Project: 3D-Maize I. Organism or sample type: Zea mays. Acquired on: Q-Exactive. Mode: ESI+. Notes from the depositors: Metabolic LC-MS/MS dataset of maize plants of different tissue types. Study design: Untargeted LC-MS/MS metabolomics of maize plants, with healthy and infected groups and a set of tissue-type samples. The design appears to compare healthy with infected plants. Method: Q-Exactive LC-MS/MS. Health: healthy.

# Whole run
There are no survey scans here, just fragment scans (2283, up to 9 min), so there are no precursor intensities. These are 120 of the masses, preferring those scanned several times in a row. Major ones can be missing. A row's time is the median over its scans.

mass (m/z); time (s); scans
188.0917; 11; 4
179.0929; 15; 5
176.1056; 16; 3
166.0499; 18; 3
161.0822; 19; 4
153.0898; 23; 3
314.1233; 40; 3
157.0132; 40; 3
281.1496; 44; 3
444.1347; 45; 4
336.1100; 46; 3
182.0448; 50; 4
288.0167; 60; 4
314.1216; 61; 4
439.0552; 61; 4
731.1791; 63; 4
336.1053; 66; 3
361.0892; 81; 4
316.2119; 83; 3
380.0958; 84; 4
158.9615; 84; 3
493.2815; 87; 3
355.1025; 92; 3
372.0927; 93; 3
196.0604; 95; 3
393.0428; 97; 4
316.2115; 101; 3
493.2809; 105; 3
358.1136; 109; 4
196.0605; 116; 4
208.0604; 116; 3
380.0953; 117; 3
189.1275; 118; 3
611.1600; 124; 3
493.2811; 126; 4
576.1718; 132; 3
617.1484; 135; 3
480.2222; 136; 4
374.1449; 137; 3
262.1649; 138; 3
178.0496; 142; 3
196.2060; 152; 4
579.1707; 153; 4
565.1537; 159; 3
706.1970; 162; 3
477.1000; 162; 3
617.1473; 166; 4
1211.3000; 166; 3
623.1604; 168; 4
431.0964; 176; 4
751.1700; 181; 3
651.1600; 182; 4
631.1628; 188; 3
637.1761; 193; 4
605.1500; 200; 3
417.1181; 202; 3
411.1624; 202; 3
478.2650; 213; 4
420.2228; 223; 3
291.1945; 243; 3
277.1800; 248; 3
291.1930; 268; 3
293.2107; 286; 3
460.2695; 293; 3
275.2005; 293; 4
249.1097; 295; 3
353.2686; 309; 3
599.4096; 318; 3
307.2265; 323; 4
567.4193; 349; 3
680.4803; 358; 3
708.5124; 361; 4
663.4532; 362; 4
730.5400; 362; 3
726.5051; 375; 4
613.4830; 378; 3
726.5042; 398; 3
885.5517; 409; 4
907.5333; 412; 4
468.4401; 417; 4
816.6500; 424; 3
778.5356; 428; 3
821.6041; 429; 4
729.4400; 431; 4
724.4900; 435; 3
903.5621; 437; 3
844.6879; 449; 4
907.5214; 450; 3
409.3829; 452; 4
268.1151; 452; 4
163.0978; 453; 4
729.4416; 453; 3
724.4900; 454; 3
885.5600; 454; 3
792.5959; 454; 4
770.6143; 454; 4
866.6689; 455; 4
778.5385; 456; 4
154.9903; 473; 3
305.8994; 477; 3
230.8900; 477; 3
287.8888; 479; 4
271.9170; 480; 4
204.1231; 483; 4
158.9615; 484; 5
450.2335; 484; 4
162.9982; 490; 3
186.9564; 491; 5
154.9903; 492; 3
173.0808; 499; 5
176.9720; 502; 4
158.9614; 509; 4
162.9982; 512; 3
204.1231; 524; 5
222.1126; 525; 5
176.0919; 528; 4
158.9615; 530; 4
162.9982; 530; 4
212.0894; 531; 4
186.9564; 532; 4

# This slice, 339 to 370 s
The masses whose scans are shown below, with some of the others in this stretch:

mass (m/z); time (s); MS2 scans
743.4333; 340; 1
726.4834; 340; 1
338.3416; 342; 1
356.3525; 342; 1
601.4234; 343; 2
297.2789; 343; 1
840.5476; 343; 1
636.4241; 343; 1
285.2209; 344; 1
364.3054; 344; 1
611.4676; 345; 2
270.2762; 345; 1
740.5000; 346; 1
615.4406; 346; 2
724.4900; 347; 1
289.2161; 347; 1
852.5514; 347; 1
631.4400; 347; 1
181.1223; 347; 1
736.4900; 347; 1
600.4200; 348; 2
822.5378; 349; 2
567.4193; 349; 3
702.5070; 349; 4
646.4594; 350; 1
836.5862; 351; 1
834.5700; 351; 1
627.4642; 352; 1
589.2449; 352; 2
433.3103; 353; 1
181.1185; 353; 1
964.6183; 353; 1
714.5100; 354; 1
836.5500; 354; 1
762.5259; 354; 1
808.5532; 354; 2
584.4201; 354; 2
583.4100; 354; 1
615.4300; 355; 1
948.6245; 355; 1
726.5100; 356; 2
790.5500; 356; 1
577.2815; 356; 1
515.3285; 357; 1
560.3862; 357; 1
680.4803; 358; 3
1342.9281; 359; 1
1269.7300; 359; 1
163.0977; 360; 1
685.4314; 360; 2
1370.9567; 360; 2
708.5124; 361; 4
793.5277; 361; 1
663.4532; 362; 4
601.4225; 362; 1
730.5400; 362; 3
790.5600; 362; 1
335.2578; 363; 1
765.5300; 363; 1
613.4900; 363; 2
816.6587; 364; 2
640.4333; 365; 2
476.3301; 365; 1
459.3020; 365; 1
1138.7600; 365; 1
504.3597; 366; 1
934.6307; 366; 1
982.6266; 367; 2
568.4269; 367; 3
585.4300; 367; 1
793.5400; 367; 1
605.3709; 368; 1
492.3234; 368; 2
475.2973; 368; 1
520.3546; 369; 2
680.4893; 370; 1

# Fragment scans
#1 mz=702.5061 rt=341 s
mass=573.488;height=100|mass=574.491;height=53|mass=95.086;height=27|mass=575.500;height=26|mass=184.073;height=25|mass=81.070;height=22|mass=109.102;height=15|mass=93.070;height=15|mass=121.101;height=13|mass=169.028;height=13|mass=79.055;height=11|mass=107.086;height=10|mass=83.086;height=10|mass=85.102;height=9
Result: Tentative composition C38H73NO8P+.
Annotated peaks: 573.488 C37H65O4+; 184.073 C5H15NO4P+; 109.102 C8H13+; 107.086 C8H11+; 95.086 C7H11+; 93.070 C7H9+; 85.102 C6H13+; 83.086 C6H11+; 81.070 C6H9+; 79.055 C6H7+

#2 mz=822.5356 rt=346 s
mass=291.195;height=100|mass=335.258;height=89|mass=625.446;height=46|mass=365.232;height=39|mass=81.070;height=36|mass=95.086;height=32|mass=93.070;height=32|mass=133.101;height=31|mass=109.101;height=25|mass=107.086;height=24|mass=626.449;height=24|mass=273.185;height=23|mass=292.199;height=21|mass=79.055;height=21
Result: Tentative composition C45H76NO12+.
Annotated peaks: 626.449 C31H64NO11+ (C14H12O lost); 625.446 C39H61O6+ (C6H15NO6 lost); 365.232 C21H33O5+; 335.258 C21H35O3+; 291.195 C18H27O3+; 273.185 C18H25O2+; 133.101 C10H13+; 109.101 C8H13+; 107.086 C8H11+; 95.086 C7H11+; 93.070 C7H9+; 81.070 C6H9+; 79.055 C6H7+

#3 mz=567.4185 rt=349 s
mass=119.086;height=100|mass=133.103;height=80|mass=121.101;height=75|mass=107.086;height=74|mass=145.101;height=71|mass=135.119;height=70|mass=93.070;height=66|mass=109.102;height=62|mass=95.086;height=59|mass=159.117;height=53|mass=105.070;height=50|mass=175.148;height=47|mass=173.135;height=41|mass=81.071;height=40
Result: Ion C40H55O2+, likely [M+H]+ of C40H54O2; structure open. Likely class: Prenol lipids.
Annotated peaks: 175.148 C13H19+; 159.117 C12H15+; 145.101 C11H13+; 119.086 C9H11+; 109.102 C8H13+; 107.086 C8H11+; 105.070 C8H9+; 95.086 C7H11+; 93.070 C7H9+
Chance of each structure for C40H54O2 [M+H]+: 11% Diatoxanthin, CC(C#CC1=C(C)CC(O)CC1(C)C)=CC=CC(C)=CC=CC=C(C)C=CC=C(C)C=CC1=C(C)CC(O)CC1(C)C; 89% other

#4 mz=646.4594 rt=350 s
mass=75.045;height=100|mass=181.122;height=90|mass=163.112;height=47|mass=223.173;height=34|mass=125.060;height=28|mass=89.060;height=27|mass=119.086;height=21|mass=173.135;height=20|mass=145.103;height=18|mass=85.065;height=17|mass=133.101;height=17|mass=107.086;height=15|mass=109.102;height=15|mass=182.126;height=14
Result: Small ions: 133.101 C10H13+, 125.060 C7H9O2+, 119.086 C9H11+, 109.102 C8H13+, 107.086 C8H11+, 89.060 C4H9O2+, 85.065 C5H9O+, 75.045 C3H7O2+. Often a marker: 89.060 (polyethylene glycol unit); isomers are possible. No confident formula. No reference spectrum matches.

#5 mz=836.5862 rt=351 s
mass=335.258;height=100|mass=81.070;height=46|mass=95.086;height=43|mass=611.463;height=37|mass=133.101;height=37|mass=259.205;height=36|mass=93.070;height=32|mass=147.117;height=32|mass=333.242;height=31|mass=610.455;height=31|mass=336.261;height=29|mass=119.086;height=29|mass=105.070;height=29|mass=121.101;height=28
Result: Small ions: 147.117 C11H15+, 133.101 C10H13+, 119.086 C9H11+, 105.070 C8H9+, 95.086 C7H11+, 93.070 C7H9+, 81.070 C6H9+. No confident formula. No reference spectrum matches.

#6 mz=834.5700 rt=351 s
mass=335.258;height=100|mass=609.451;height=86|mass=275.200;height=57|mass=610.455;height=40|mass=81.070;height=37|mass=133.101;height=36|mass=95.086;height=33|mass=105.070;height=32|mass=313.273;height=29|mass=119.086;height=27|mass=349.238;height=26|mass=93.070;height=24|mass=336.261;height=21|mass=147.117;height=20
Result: Small ions: 147.117 C11H15+, 133.101 C10H13+, 119.086 C9H11+, 105.070 C8H9+, 95.086 C7H11+, 93.070 C7H9+, 81.070 C6H9+. No confident formula. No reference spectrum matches.

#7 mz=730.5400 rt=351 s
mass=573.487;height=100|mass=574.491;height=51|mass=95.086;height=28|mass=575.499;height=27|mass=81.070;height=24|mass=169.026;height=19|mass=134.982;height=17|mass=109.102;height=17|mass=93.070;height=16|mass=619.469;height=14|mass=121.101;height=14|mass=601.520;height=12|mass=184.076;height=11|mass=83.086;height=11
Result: Tentative composition C40H77NO8P+.
Annotated peaks: 619.469 C34H68O7P+ (C6H9NO lost); 601.520 C39H69O4+; 573.487 C37H65O4+; 184.076 C12H10NO+; 169.026 C4H10O5P+; 109.102 C8H13+; 95.086 C7H11+; 93.070 C7H9+; 83.086 C6H11+; 81.070 C6H9+
Chance of each structure: 19% CCC=CCC=CCC=CCCCCCCCCCC(=O)OC(COC(=O)CCCCCCCCCCCCCCC)COP(=O)(O)OC as [M+NH4]+; 5% PE-NMe(18:2(9Z,12Z)/16:0), CCCCCC=CCC=CCCCCCCCC(=O)OCC(COP(=O)(O)OCCNC)OC(=O)CCCCCCCCCCCCCCC as [M+H]+; 5% PE-NMe(16:0/18:2(9Z,12Z)), CCCCCC=CCC=CCCCCCCCC(=O)OC(COC(=O)CCCCCCCCCCCCCCC)COP(=O)(O)OCCNC as [M+H]+; 71% other

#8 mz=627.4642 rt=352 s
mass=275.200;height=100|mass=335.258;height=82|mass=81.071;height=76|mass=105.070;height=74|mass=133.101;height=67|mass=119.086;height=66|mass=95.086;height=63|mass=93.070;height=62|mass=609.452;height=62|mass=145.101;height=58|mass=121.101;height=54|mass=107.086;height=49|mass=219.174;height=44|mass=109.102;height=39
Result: Tentative composition C39H63O6+.
Annotated peaks: 609.452 C39H61O5+ (H2O lost); 335.258 C21H35O3+; 275.200 C18H27O2+; 219.174 C15H23O+; 145.101 C11H13+; 133.101 C10H13+; 119.086 C9H11+; 109.102 C8H13+; 107.086 C8H11+; 105.070 C8H9+; 95.086 C7H11+; 93.070 C7H9+; 81.071 C6H9+

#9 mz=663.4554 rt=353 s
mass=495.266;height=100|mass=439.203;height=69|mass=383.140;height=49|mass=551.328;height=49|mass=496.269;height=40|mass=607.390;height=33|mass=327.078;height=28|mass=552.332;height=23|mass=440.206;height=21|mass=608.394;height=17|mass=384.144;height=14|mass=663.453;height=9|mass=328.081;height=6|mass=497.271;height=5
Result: Putatively Tris(2,4-di-tert-butylphenyl)phosphate (C42H63O4P, [M+H]+): CC(C)(C)c1ccc(OP(=O)(Oc2ccc(C(C)(C)C)cc2C(C)(C)C)Oc2ccc(C(C)(C)C)cc2C(C)(C)C)c(C(C)(C)C)c1 No standard was run, so an isomer is possible.
Annotated peaks: 663.453 C42H64O4P+ precursor; 607.390 C38H56O4P+ (C4H8 lost); 551.328 C34H48O4P+ (C8H16 lost); 495.266 C30H40O4P+ (C12H24 lost); 439.203 C26H32O4P+; 383.140 C22H24O4P+; 327.078 C18H16O4P+

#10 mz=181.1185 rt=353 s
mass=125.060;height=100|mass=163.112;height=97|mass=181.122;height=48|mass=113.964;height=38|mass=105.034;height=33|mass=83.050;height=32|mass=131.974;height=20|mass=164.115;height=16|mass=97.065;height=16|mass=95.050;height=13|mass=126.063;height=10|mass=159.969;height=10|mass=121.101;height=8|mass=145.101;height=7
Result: No confident formula. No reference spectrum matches.

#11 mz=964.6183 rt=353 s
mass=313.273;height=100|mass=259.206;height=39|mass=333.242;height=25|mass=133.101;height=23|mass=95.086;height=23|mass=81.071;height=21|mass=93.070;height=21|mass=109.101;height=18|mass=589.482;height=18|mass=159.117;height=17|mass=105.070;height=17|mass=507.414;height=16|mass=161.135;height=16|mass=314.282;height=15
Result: Small ions: 159.117 C12H15+, 133.101 C10H13+, 109.101 C8H13+, 105.070 C8H9+, 95.086 C7H11+, 93.070 C7H9+. No confident formula. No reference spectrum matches.

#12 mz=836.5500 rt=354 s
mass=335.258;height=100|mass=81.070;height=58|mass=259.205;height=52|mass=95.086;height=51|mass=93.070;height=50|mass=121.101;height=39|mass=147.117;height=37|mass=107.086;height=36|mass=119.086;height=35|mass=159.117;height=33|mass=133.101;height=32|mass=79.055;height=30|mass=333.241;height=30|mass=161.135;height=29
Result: Small ions: 159.117 C12H15+, 147.117 C11H15+, 133.101 C10H13+, 119.086 C9H11+, 107.086 C8H11+, 95.086 C7H11+, 93.070 C7H9+, 81.070 C6H9+, 79.055 C6H7+. No confident formula. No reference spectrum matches.

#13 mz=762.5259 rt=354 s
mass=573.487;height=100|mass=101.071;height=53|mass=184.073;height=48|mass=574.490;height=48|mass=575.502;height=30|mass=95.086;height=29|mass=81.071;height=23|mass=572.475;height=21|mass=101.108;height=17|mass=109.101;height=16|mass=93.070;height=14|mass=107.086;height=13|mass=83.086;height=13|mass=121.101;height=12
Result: Tentative composition C40H77NO10P+.
Annotated peaks: 184.073 C5H15NO4P+; 109.101 C8H13+; 107.086 C8H11+; 95.086 C7H11+; 93.070 C7H9+; 83.086 C6H11+; 81.071 C6H9+

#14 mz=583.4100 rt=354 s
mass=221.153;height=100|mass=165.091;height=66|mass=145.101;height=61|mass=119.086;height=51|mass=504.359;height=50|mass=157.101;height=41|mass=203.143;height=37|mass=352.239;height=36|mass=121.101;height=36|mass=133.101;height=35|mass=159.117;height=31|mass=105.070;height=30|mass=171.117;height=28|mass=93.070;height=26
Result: Candidate ion formulas, none certain: C35H55N2O5+, score 0.52. Assuming C35H55N2O5+: fragment formulas: 221.153 C14H21O2+, 203.143 C14H19O+, 171.117 C13H15+, 165.091 C10H13O2+, 159.117 C12H15+, 157.101 C12H13+, 145.101 C11H13+, 133.101 C10H13+, 119.086 C9H11+, 105.070 C8H9+, 93.070 C7H9+. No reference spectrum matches.

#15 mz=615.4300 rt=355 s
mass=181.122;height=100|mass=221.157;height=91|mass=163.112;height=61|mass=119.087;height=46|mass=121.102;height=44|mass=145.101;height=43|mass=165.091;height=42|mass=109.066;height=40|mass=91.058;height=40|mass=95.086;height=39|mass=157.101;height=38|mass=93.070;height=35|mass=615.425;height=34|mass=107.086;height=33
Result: Small ions: 157.101 C12H13+, 145.101 C11H13+, 107.086 C8H11+, 95.086 C7H11+, 93.070 C7H9+. No confident formula. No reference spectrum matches.

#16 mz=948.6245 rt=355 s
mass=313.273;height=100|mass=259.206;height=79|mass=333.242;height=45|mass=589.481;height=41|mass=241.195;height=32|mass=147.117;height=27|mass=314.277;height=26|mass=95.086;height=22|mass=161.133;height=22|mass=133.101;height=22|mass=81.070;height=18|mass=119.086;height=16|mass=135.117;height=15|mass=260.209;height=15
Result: Small ions: 161.133 C12H17+, 147.117 C11H15+, 135.117 C10H15+, 133.101 C10H13+, 119.086 C9H11+, 95.086 C7H11+, 81.070 C6H9+. No confident formula. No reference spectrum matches.

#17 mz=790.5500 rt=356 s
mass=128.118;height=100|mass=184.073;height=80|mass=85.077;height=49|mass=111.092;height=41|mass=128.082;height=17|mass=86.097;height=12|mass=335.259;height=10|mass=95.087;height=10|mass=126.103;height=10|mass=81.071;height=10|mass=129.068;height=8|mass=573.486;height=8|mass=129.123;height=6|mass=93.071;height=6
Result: Small ions: 128.118 C6H14N3+, 128.082 C5H10N3O+, 126.103 C6H12N3+, 111.092 C6H11N2+, 86.097 C5H12N+, 85.077 C4H9N2+, 81.071 C6H9+. No confident formula. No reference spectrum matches.

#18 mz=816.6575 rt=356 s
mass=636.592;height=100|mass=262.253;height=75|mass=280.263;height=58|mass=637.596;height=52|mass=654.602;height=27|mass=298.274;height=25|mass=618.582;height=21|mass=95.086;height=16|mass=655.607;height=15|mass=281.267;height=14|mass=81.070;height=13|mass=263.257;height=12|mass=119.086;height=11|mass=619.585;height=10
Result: Ion C46H90NO10+, likely [M+H]+ of C46H89NO10; structure open.
Annotated peaks: 655.607 C44H79O3+; 654.602 C40H80NO5+ (C6H10O5 lost); 637.596 C44H77O2+; 636.592 C40H78NO4+ (C6H12O6 lost); 619.585 C44H75O+; 618.582 C40H76NO3+ (C6H14O7 lost); 298.274 C18H36NO2+; 280.263 C18H34NO+; 262.253 C18H32N+; 119.086 C9H11+; 95.086 C7H11+; 81.070 C6H9+

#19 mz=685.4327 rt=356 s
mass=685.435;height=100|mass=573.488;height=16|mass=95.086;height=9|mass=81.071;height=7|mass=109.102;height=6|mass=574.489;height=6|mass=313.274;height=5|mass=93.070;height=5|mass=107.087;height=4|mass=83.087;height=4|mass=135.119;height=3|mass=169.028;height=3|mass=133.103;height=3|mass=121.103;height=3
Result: Tentative composition C42H63NaO4P+. Another ion of the same compound would help confirm this.

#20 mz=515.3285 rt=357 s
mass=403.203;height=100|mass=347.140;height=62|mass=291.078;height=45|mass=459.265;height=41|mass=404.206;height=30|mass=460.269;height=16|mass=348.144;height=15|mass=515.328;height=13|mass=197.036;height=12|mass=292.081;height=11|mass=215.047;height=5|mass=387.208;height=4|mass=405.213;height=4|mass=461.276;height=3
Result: Ion C31H48O4P+, likely [M+H]+ of C31H47O4P; structure open.
Annotated peaks: 515.328 C31H48O4P+ precursor; 459.265 C27H40O4P+ (C4H8 lost); 403.203 C23H32O4P+ (C8H16 lost); 387.208 C23H32O3P+ (C8H16O lost); 347.140 C19H24O4P+ (C12H24 lost); 291.078 C15H16O4P+; 215.047 C9H12O4P+; 197.036 C9H10O3P+
Chance of each structure for C31H47O4P [M+H]+: 6% CC(=O)CP(=O)(Oc1ccc(C(C)(C)C)cc1C(C)(C)C)Oc1ccc(C(C)(C)C)cc1C(C)(C)C (in silico); 6% CC(C)(C)c1cc2c(c(C(C)(C)C)c1)OP(=O)(O)Oc1c(cc(C(C)(C)C)cc1C(C)(C)C)CCC2; 88% other

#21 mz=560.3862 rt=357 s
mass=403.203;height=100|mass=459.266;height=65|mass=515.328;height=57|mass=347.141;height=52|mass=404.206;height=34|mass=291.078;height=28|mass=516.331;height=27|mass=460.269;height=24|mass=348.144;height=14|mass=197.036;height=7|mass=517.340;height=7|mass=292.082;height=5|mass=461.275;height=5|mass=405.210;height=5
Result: Precursor loses C2H7N to 515.328. Candidate ion formulas, none certain: C33H55NO4P+, score 0.23. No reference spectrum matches.

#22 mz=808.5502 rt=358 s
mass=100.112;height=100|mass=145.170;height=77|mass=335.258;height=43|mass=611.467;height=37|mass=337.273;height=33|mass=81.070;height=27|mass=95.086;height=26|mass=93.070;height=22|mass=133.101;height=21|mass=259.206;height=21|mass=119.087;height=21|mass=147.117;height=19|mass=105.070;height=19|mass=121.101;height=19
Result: Small ions: 147.117 C11H15+, 145.170 C8H21N2+, 133.101 C10H13+, 105.070 C8H9+, 100.112 C6H14N+, 95.086 C7H11+, 93.070 C7H9+, 81.070 C6H9+. No confident formula. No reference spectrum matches.

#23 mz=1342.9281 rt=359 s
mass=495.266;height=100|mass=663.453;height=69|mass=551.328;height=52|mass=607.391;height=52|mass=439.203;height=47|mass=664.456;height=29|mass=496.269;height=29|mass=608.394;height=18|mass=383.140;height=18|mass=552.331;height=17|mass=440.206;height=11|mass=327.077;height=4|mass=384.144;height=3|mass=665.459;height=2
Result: Appears at about the same time as scan 9, and together they fit one molecule, C42H63O4P, as [M+H]+ there and [2M+NH4]+ here. So this ion is probably C84H130NO8P2+.

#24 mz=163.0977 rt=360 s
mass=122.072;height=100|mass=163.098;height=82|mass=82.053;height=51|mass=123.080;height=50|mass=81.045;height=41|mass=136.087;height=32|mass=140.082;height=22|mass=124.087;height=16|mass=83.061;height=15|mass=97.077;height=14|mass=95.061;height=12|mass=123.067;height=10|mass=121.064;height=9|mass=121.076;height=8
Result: Ion formula C8H11N4+; adduct and structure open.
Annotated peaks: 163.098 C8H11N4+ precursor; 136.087 C7H10N3+ (HCN lost); 124.087 C6H10N3+ (C2HN lost); 123.080 C6H9N3+•; 123.067 C5H7N4+ (C3H4 lost); 122.072 C6H8N3+ (C2H3N lost); 121.076 C7H9N2+ (CH2N2 lost); 97.077 C5H9N2+ (C3H2N2 lost); 95.061 C5H7N2+ (C3H4N2 lost); 83.061 C4H7N2+ (C4H4N2 lost); 81.045 C4H5N2+ (C4H6N2 lost)

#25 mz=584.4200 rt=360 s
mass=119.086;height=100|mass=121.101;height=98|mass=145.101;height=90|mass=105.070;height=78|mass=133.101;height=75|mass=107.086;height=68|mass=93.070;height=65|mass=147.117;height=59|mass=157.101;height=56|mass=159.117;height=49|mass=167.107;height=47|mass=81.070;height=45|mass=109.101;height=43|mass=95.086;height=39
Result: Small ions: 159.117 C12H15+, 157.101 C12H13+, 147.117 C11H15+, 145.101 C11H13+, 133.101 C10H13+, 119.086 C9H11+, 109.101 C8H13+, 107.086 C8H11+, 105.070 C8H9+, 95.086 C7H11+, 93.070 C7H9+, 81.070 C6H9+. No confident formula. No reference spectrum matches.

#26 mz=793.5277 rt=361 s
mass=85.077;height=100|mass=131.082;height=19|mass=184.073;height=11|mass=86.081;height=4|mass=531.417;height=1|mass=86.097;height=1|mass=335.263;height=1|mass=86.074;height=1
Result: Small ions: 131.082 C5H11N2O2+, 85.077 C4H9N2+. No confident formula. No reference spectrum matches.

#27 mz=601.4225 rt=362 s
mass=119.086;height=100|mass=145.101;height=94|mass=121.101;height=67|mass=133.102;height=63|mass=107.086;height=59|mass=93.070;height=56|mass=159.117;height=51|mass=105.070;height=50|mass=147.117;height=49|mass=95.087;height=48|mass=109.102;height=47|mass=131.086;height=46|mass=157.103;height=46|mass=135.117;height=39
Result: Ion formula C40H57O4+; adduct and structure open. Likely class: Prenol lipids.
Annotated peaks: 159.117 C12H15+; 147.117 C11H15+; 145.101 C11H13+; 135.117 C10H15+; 133.102 C10H13+; 131.086 C10H11+; 119.086 C9H11+; 109.102 C8H13+; 107.086 C8H11+; 105.070 C8H9+; 93.070 C7H9+

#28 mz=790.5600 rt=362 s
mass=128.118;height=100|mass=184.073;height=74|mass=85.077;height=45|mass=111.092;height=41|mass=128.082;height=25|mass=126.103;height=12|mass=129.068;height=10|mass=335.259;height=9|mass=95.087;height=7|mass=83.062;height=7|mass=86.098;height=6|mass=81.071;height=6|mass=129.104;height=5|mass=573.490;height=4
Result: Tentative composition C42H81NO10P+. A better scan would help confirm this.

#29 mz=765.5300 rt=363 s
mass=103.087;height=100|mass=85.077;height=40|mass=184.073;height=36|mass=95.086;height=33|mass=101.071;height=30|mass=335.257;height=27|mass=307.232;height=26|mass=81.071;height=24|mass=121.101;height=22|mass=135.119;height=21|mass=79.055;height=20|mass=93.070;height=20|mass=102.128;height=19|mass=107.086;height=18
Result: Small ions: 107.086 C8H11+, 103.087 C4H11N2O+, 102.128 C6H16N+, 101.071 C4H9N2O+, 95.086 C7H11+, 93.070 C7H9+, 85.077 C4H9N2+, 79.055 C6H7+. No confident formula. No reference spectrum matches.

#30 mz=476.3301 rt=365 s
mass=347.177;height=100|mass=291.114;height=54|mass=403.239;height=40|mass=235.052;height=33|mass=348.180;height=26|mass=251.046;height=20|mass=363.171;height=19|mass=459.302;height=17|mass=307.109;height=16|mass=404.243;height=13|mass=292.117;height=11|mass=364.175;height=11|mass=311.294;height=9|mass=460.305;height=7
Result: Tentatively bis(2,4-ditert-butylphenyl) hydrogen phosphite, CC(C)(C)c1ccc(OP(O)Oc2ccc(C(C)(C)C)cc2C(C)(C)C)c(C(C)(C)C)c1 (C28H43O3P, [M+NH4]+). Likely class: Benzene and substituted derivatives.
Annotated peaks: 459.302 C28H44O3P+ (NH3 lost); 403.239 C24H36O3P+ (C4H11N lost); 347.177 C20H28O3P+ (C8H19N lost); 291.114 C16H20O3P+ (C12H27N lost); 235.052 C12H12O3P+
Chance of each structure for C28H43O3P [M+NH4]+: 56% bis(2,4-ditert-butylphenyl) hydrogen phosphite, CC(C)(C)c1ccc(OP(O)Oc2ccc(C(C)(C)C)cc2C(C)(C)C)c(C(C)(C)C)c1; 44% other

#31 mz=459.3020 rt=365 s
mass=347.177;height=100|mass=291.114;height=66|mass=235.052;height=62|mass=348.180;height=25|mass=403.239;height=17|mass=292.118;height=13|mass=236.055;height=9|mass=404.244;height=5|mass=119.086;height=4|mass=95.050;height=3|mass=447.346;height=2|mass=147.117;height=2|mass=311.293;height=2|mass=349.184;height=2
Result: Elutes with scan 30, and together they fit one molecule, C28H43O3P, as [M+NH4]+ there and [M+H]+ here. So this ion is probably C28H44O3P+.
Annotated peaks: 403.239 C24H36O3P+ (C4H8 lost); 347.177 C20H28O3P+ (C8H16 lost); 291.114 C16H20O3P+ (C12H24 lost); 235.052 C12H12O3P+; 119.086 C9H11+
Chance of each structure for C28H43O3P [M+H]+: 49% bis(2,4-ditert-butylphenyl) hydrogen phosphite, CC(C)(C)c1ccc(OP(O)Oc2ccc(C(C)(C)C)cc2C(C)(C)C)c(C(C)(C)C)c1; 3% bis(3,5-ditert-butylphenyl) hydrogen phosphite, CC(C)(C)c1cc(OP(O)Oc2cc(C(C)(C)C)cc(C(C)(C)C)c2)cc(C(C)(C)C)c1; 3% bis(3,4-ditert-butylphenyl) hydrogen phosphite, CC(C)(C)c1ccc(OP(O)Oc2ccc(C(C)(C)C)c(C(C)(C)C)c2)cc1C(C)(C)C; 45% other

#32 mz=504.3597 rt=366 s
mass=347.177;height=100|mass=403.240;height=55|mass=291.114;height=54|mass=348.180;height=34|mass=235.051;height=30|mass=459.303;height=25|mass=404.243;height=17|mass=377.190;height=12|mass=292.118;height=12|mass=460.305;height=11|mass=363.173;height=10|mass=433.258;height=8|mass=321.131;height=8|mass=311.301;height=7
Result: Tentative composition C32H46N3O2+. A better scan would help confirm this.
Annotated peaks: 459.303 C30H39N2O2+ (C2H7N lost); 403.240 C26H31N2O2+ (C6H15N lost); 347.177 C22H23N2O2+ (C10H23N lost); 291.114 C18H15N2O2+

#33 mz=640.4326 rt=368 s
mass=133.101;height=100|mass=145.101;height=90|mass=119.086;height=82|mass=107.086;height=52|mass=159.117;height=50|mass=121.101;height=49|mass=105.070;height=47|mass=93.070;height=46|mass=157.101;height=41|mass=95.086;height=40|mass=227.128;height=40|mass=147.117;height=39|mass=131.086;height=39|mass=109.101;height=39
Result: Tentative composition C42H58NO4+.
Annotated peaks: 227.128 C12H19O4+; 159.117 C12H15+; 157.101 C12H13+; 147.117 C11H15+; 145.101 C11H13+; 133.101 C10H13+; 131.086 C10H11+; 119.086 C9H11+; 109.101 C8H13+; 107.086 C8H11+; 105.070 C8H9+; 95.086 C7H11+; 93.070 C7H9+

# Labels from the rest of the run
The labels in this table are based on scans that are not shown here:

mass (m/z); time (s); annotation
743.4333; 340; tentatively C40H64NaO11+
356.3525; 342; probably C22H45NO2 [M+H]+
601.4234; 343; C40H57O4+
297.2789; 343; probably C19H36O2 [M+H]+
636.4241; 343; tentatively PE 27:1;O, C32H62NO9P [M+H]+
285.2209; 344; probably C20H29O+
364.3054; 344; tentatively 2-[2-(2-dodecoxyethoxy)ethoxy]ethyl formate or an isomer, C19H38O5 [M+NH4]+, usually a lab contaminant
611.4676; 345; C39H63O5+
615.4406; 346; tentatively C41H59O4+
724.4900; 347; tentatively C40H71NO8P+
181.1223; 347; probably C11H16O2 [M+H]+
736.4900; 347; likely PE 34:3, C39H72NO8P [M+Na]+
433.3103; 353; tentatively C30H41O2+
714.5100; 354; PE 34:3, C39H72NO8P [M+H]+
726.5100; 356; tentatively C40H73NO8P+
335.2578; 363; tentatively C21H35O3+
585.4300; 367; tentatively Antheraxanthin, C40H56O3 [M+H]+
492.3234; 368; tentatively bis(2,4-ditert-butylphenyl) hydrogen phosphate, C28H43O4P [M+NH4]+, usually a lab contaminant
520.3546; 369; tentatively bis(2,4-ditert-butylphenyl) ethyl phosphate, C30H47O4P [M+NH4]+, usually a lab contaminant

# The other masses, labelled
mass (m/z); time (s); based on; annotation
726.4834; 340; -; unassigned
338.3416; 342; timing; probably [M+H-H2O]+ of the molecule that gives 356.3525 (C22H45NO2)
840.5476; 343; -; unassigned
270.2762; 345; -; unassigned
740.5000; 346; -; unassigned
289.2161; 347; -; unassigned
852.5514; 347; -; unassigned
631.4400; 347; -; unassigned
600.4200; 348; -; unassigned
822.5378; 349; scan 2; tentatively C45H76NO12+
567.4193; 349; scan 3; probably C40H54O2 [M+H]+
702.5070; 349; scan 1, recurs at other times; tentatively C38H73NO8P+ (perhaps background, or a peak's tail)
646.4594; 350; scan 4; unassigned
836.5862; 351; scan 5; unassigned
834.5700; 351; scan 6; unassigned
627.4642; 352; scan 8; tentatively C39H63O6+
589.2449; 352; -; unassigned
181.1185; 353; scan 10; unassigned
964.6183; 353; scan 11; unassigned
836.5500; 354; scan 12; unassigned
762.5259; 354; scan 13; tentatively C40H77NO10P+
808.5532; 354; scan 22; unassigned
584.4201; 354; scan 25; unassigned
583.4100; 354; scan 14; unassigned
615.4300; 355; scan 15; unassigned
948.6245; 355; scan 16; unassigned
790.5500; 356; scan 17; unassigned
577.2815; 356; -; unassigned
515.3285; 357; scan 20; probably C31H47O4P [M+H]+
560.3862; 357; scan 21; unassigned
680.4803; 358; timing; probably [M+NH4]+ of the molecule that gives 663.4532 (putatively Tris(2,4-di-tert-butylphenyl)phosphate), usually a lab contaminant
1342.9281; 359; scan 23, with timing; probably [2M+NH4]+ of the molecule that gives 663.4532 (putatively Tris(2,4-di-tert-butylphenyl)phosphate), usually a lab contaminant
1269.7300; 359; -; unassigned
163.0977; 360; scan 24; C8H11N4+
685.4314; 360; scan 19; tentatively C42H63NaO4P+
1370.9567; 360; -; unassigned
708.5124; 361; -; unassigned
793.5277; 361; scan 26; unassigned
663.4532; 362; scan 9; putatively Tris(2,4-di-tert-butylphenyl)phosphate, C42H63O4P [M+H]+, usually a lab contaminant
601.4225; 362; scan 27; C40H57O4+
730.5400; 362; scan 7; tentatively C40H77NO8P+
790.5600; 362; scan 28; tentatively C42H81NO10P+
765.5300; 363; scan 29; unassigned
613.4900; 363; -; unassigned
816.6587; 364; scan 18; probably C46H89NO10 [M+H]+
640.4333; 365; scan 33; tentatively C42H58NO4+
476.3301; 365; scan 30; tentatively bis(2,4-ditert-butylphenyl) hydrogen phosphite, C28H43O3P [M+NH4]+, usually a lab contaminant
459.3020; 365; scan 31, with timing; probably [M+H]+ of the molecule that gives 476.3301 (C28H43O3P), usually a lab contaminant
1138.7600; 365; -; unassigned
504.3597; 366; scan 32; tentatively C32H46N3O2+
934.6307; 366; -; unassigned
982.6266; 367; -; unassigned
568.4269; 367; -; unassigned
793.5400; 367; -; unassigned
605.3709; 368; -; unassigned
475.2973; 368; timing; probably [M+H]+ of the molecule that gives 492.3234 (C28H43O4P), usually a lab contaminant
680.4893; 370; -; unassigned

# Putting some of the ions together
- At 342 s, 2 masses probably come from one molecule, C22H45NO2: 356.3525 [M+H]+ and 338.3416 [M+H-H2O]+.
- At 362 s, 3 masses probably come from one molecule, putatively Tris(2,4-di-tert-butylphenyl)phosphate (C42H63O4P), usually a lab contaminant: 663.4532 [M+H]+, 680.4803 [M+NH4]+ and 1342.9281 [2M+NH4]+.
- At 365 s, 2 masses probably come from one molecule, tentatively bis(2,4-ditert-butylphenyl) hydrogen phosphite (C28H43O3P), usually a lab contaminant: 476.3301 [M+NH4]+ and 459.3020 [M+H]+.
- At 368 s, 2 masses probably come from one molecule, tentatively bis(2,4-ditert-butylphenyl) hydrogen phosphate (C28H43O4P), usually a lab contaminant: 492.3234 [M+NH4]+ and 475.2973 [M+H]+.